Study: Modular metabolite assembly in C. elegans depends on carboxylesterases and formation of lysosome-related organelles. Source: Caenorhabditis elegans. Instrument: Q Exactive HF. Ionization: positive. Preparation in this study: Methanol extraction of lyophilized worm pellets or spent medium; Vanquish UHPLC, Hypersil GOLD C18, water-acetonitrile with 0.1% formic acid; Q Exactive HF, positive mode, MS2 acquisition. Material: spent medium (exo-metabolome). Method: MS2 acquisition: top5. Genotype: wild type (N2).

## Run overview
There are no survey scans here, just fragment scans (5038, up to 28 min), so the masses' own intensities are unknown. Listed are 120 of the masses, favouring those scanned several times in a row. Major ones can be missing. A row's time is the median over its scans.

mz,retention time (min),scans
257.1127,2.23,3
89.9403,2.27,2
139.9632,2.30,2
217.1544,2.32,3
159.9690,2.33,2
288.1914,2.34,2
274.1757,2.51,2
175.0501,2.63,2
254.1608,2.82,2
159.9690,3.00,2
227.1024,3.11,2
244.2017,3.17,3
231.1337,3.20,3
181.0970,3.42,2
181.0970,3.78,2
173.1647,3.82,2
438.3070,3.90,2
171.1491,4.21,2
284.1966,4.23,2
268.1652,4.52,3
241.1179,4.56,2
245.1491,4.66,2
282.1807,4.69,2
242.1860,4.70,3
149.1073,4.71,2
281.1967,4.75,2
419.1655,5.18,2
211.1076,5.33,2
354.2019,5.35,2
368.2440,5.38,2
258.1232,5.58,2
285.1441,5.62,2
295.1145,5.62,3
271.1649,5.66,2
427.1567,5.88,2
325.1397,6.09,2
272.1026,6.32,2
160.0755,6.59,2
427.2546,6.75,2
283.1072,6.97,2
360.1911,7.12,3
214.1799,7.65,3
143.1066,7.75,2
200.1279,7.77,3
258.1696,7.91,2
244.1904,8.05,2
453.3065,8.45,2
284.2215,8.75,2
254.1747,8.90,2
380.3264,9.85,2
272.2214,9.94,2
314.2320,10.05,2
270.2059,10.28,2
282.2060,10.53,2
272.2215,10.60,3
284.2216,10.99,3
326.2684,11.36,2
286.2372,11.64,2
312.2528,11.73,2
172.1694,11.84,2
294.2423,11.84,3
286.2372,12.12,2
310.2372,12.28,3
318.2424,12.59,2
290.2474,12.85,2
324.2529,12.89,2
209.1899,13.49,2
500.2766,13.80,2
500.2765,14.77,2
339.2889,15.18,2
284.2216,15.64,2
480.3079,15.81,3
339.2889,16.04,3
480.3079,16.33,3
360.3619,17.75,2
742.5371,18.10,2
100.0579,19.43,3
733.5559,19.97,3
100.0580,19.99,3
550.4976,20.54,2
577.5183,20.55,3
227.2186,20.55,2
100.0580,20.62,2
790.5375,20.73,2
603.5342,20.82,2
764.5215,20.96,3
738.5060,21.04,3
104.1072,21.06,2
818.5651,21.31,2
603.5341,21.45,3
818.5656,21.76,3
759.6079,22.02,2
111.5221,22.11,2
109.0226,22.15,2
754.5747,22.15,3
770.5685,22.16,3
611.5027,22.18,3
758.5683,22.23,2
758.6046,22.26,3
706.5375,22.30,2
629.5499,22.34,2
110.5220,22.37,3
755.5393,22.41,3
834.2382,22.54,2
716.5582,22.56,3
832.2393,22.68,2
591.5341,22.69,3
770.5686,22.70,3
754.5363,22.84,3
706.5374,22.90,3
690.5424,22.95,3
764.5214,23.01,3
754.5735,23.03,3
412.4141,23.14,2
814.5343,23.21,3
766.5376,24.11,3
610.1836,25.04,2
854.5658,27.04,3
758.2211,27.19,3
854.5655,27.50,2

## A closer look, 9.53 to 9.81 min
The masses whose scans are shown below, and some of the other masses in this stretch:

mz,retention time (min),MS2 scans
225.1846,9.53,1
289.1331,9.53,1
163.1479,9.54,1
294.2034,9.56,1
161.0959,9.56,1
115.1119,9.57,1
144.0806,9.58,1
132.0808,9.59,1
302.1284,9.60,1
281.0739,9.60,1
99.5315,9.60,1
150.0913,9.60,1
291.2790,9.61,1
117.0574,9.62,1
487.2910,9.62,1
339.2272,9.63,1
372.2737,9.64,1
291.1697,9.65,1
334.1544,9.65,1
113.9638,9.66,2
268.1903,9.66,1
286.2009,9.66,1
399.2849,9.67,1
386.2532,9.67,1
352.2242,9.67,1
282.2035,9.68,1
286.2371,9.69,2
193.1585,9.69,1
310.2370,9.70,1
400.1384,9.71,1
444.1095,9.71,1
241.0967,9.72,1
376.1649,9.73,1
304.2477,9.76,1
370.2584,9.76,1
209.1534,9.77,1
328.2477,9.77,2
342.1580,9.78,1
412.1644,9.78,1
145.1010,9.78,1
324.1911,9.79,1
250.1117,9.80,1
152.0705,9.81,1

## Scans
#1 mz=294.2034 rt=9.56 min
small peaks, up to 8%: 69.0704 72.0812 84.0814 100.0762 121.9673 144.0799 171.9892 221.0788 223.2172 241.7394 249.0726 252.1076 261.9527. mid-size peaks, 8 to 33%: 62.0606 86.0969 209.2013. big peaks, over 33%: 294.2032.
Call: Composition C15H29NNaO3+; not identified further. Another ion of the same compound would help confirm this.

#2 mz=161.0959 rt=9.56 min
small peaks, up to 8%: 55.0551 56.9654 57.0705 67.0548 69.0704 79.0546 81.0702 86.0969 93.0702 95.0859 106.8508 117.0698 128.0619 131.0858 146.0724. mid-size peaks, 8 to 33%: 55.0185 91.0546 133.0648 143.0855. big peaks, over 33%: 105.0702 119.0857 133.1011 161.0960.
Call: Losses from the precursor: H2O to 143.0855, CO to 133.1011, C2H4 to 133.0648, C2H2O to 119.0857. By mass alone: 143.0855 C11H11+, 133.1011 C10H13+, 133.0648 C9H9O+, 131.0858 C10H11+, 119.0857 C9H11+, 117.0698 C9H9+, 105.0702 C8H9+, 95.0859 C7H11+, 93.0702 C7H9+, 91.0546 C7H7+, 86.0969 C5H12N+, 81.0702 C6H9+, 79.0546 C6H7+, 69.0704 C5H9+, 67.0548 C5H7+, 57.0705 C4H9+, 55.0185 C3H3O+. No confident formula. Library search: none.

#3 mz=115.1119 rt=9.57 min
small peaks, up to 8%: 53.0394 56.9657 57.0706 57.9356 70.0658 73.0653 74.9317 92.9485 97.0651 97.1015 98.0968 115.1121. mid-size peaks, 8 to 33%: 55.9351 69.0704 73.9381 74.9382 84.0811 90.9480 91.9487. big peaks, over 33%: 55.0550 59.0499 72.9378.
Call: C7H15O+; most likely C7H14O as [M+H]+. No structure assigned.
Peak assignments: 55.0550 C4H7+ (loss of C3H8O) | 59.0499 C3H7O+ (loss of C4H8) | 69.0704 C5H9+ (loss of C2H6O) | 115.1121 C7H15O+ (precursor)
Chance of each structure for C7H14O [M+H]+: 5-Methyl-2-hexanone, CC(=O)CCC(C)C 20% | Heptanal, CCCCCCC=O 9% | 4-methyl-2-hexanone, CCC(C)CC(C)=O 6% | 3-Heptanone, CCCCC(=O)CC 5% | 5-Methylhexan-3-one, CCC(=O)CC(C)C 3% | something else 57%

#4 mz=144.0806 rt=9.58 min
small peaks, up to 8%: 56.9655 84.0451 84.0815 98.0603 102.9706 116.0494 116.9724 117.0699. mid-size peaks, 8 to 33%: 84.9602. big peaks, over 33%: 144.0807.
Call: Ion formula probably C10H10N+.

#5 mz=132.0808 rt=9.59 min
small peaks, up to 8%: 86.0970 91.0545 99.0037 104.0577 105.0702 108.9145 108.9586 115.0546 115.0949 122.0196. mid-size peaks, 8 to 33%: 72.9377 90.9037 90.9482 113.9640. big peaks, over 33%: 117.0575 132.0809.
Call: Composition C9H10N+; not identified further.

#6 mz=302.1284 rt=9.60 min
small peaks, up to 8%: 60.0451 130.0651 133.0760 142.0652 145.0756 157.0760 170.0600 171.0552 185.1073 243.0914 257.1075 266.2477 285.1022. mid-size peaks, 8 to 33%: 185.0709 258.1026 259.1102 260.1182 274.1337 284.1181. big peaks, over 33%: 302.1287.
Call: Composition C19H16N3O+; not identified further.
Peak assignments: 60.0451 C2H6NO+ | 130.0651 C9H8N+ (loss of C10H8N2O) | 133.0760 C8H9N2+ (loss of C11H7NO) | 142.0652 C10H8N+ (loss of C9H8N2O) | 145.0756 C9H9N2+ (loss of C10H7NO) | 157.0760 C10H9N2+ (loss of C9H7NO) | 170.0600 C11H8NO+ (loss of C8H8N2) | 171.0552 C10H7N2O+ (loss of C9H9N) | 185.0709 C11H9N2O+ (loss of C8H7N) | 257.1075 C18H13N2+ (loss of CH3NO) | 258.1026 C17H12N3+ (loss of C2H4O) | 259.1102 C17H13N3+• | 260.1182 C17H14N3+ (loss of C2H2O) | 274.1337 C18H16N3+ (loss of CO) | 284.1181 C19H14N3+ (loss of H2O) | 285.1022 C19H13N2O+ (loss of NH3) | 302.1287 C19H16N3O+ (precursor)

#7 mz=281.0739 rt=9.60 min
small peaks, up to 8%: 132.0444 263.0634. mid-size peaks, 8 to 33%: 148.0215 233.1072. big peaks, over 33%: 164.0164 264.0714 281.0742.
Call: C16H13N2OS+; most likely C16H12N2OS as [M+H]+. No structure assigned.

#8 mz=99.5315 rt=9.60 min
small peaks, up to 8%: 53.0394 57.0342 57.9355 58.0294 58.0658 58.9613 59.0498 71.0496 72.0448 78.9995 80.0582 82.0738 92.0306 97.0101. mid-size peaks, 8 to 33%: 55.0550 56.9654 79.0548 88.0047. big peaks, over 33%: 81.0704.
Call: No confident formula. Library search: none.

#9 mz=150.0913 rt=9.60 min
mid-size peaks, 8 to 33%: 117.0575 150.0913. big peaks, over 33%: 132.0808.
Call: C9H12NO+; most likely C9H11NO as [M+H]+. No structure assigned.
Peak assignments: 117.0575 C8H7N+• | 132.0808 C9H10N+ (loss of H2O) | 150.0913 C9H12NO+ (precursor)

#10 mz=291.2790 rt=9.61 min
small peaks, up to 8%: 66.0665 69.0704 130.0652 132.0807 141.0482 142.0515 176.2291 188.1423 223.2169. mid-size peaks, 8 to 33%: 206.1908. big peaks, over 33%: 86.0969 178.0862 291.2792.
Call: C19H35N2+; most likely C19H34N2 as [M+H]+. No structure assigned.
Peak assignments: 69.0704 C5H9+ | 86.0969 C5H12N+ | 132.0807 C9H10N+ | 206.1908 C14H24N+ (loss of C5H11N) | 223.2169 C14H27N2+ (loss of C5H8) | 291.2792 C19H35N2+ (precursor)

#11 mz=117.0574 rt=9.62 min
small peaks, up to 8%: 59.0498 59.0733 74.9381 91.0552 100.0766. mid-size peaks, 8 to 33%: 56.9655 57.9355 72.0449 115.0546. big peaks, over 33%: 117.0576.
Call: No confident formula. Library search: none.

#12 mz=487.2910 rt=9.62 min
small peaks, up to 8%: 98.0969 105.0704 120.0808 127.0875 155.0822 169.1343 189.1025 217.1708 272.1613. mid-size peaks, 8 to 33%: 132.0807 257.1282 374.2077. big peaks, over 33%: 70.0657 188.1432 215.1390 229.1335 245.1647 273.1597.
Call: C26H39N4O5+; most likely C26H38N4O5 as [M+H]+. No structure assigned.
Peak assignments: 70.0657 C4H8N+ | 132.0807 C9H10N+ | 155.0822 C7H11N2O2+ | 169.1343 C9H17N2O+ | 188.1432 C13H18N+ | 189.1025 C11H13N2O+ | 215.1390 C10H19N2O3+ | 229.1335 C14H17N2O+ | 245.1647 C15H21N2O+ | 257.1282 C15H17N2O2+ | 273.1597 C16H21N2O2+ | 374.2077 C20H28N3O4+ (loss of C6H11NO)

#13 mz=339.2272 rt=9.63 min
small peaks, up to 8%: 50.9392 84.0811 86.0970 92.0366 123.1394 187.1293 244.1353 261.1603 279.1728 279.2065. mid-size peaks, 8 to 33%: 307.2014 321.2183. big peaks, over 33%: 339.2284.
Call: Composition C18H31N2O4+; not identified further.
Peak assignments: 84.0811 C5H10N+ | 86.0970 C5H12N+ | 261.1603 C15H21N2O2+ | 321.2183 C18H29N2O3+ (loss of H2O) | 339.2284 C18H31N2O4+ (precursor)

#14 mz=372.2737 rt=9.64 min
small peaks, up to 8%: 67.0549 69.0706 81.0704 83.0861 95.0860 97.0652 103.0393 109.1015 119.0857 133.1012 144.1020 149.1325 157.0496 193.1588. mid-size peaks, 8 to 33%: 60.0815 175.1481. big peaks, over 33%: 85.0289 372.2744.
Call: acylcarnitine; CAR 13:1;O; C20H37NO5; [M+H]+.
Peak assignments: 60.0815 C3H10N+ | 85.0289 C4H5O2+ | 95.0860 C7H11+ | 109.1015 C8H13+ | 144.1020 C7H14NO2+ | 149.1325 C11H17+ | 157.0496 C7H9O4+ | 175.1481 C13H19+ | 193.1588 C13H21O+ (loss of C7H17NO4) | 372.2744 C20H38NO5+ (precursor)

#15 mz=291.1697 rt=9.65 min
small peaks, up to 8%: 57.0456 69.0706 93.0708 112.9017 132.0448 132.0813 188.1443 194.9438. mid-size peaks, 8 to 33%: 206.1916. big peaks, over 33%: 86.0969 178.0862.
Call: C16H23N2O3+; most likely C16H22N2O3 as [M+H]+. No structure assigned.
Peak assignments: 69.0706 C5H9+ | 86.0969 C5H12N+ | 93.0708 C7H9+ (loss of C9H14N2O3) | 132.0813 C9H10N+ (loss of C7H13NO3) | 178.0862 C10H12NO2+ (loss of C6H11NO) | 188.1443 C13H18N+ (loss of C3H5NO3)
Chance of each structure for C16H22N2O3 [M+H]+: CCC(C)C(N)C(=O)N1Cc2ccccc2CC1C(=O)O 8% | CC(C)CC(N)C(=O)N1Cc2ccccc2CC1C(=O)O 8% | something else 84%

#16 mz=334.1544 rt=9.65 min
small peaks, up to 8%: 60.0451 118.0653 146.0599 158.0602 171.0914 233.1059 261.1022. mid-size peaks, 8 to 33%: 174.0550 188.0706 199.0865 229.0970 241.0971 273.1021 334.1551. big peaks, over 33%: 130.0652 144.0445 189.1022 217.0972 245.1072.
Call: C20H20N3O2+; most likely C20H19N3O2 as [M+H]+. No structure assigned.
Peak assignments: 130.0652 C9H8N+ | 144.0445 C9H6NO+ (loss of C11H14N2O) | 174.0550 C10H8NO2+ (loss of C10H12N2) | 188.0706 C11H10NO2+ (loss of C9H10N2) | 189.1022 C11H13N2O+ (loss of C9H7NO) | 199.0865 C12H11N2O+ (loss of C8H9NO) | 217.0972 C12H13N2O2+ (loss of C8H7N) | 229.0970 C13H13N2O2+ (loss of C7H7N) | 241.0971 C14H13N2O2+ (loss of C6H7N) | 245.1072 C17H13N2+ (loss of C3H7NO2) | 261.1022 C17H13N2O+ (loss of C3H7NO) | 273.1021 C18H13N2O+ (loss of C2H7NO) | 334.1551 C20H20N3O2+ (precursor)

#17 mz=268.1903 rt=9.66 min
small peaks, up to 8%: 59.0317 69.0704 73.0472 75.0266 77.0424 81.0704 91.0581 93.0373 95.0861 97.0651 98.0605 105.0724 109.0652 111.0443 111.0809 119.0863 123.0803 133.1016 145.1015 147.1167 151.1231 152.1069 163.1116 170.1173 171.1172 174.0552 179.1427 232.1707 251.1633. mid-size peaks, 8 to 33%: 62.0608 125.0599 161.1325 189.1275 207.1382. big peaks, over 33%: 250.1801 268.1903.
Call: Composition C15H26NO3+; not identified further.
Peak assignments: 62.0608 C2H8NO+ | 69.0704 C5H9+ (loss of C10H17NO3) | 81.0704 C6H9+ (loss of C9H17NO3) | 95.0861 C7H11+ (loss of C8H15NO3) | 98.0605 C5H8NO+ (loss of C10H18O2) | 111.0443 C6H7O2+ (loss of C9H19NO) | 125.0599 C7H9O2+ (loss of C8H17NO) | 147.1167 C11H15+ (loss of C4H11NO3) | 152.1069 C9H14NO+ (loss of C6H12O2) | 161.1325 C12H17+ (loss of C3H9NO3) | 170.1173 C9H16NO2+ (loss of C6H10O) | 171.1172 C13H15+ | 179.1427 C12H19O+ (loss of C3H7NO2) | 189.1275 C13H17O+ | 207.1382 C13H19O2+ (loss of C2H7NO) | 250.1801 C15H24NO2+ (loss of H2O) | 268.1903 C15H26NO3+ (precursor)

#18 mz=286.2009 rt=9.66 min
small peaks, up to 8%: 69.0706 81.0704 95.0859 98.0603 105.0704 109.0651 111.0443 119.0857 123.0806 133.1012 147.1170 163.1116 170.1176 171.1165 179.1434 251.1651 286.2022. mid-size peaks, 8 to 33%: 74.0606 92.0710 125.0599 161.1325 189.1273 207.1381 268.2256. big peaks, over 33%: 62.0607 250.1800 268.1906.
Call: Composition C15H28NO4+; not identified further.
Peak assignments: 62.0607 C2H8NO+ | 74.0606 C3H8NO+ | 81.0704 C6H9+ | 92.0710 C3H10NO2+ (loss of C12H18O2) | 98.0603 C5H8NO+ (loss of C10H20O3) | 111.0443 C6H7O2+ (loss of C9H21NO2) | 125.0599 C7H9O2+ (loss of C8H19NO2) | 147.1170 C11H15+ | 161.1325 C12H17+ | 170.1176 C9H16NO2+ (loss of C6H12O2) | 171.1165 C13H15+ | 189.1273 C13H17O+ | 207.1381 C13H19O2+ | 250.1800 C15H24NO2+ (loss of 2 H2O) | 268.1906 C15H26NO3+ (loss of H2O) | 286.2022 C15H28NO4+ (precursor)

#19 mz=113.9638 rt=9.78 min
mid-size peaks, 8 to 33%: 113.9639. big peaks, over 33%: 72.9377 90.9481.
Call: Probably not a sample metabolite as such: iron adduct ion, FeC2H4NO+.

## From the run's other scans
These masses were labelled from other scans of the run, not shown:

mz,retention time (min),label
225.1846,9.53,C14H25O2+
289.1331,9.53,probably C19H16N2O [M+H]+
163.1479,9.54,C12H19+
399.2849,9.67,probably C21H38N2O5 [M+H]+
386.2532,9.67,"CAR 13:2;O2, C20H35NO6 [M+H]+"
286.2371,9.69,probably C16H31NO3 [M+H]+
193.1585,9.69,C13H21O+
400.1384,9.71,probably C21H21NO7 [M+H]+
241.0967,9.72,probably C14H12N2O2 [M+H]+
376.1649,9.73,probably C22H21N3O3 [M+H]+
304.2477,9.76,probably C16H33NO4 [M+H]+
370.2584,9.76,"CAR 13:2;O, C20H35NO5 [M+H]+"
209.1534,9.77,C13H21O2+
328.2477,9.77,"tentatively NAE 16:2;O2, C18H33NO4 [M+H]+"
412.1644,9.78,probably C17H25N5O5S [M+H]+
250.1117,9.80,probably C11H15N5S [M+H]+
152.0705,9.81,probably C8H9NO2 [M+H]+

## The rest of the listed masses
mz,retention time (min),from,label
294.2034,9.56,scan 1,probably C15H29NNaO3+
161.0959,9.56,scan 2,unknown
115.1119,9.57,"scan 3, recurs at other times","probably C7H14O [M+H]+ (perhaps background, or a peak's tail)"
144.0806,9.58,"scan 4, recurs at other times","tentatively C10H10N+ (perhaps background, or a peak's tail)"
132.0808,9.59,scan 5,probably C9H10N+
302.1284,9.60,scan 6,C19H16N3O+
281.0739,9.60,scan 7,probably C16H12N2OS [M+H]+
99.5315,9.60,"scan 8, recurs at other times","unknown (perhaps background, or a peak's tail)"
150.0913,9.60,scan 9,probably C9H11NO [M+H]+
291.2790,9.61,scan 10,probably C19H34N2 [M+H]+
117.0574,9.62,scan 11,unknown
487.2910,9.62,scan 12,probably C26H38N4O5 [M+H]+
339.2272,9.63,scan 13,C18H31N2O4+
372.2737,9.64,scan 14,"CAR 13:1;O, C20H37NO5 [M+H]+"
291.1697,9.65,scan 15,probably C16H22N2O3 [M+H]+
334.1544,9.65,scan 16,probably C20H19N3O2 [M+H]+
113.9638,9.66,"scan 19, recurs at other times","probably an iron adduct ion (perhaps background, or a peak's tail)"
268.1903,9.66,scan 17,C15H26NO3+
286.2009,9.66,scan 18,C15H28NO4+
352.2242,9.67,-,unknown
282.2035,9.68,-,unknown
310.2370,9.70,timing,probably [M+H-H2O]+ of the molecule that gives 328.2477 (tentatively NAE 16:2;O2)
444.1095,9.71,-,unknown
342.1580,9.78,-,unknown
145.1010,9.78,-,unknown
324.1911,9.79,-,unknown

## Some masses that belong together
- At 9.77 min, 2 masses probably come from one molecule, tentatively NAE 16:2;O2 (C18H33NO4): 328.2477 [M+H]+ and 310.2370 [M+H-H2O]+.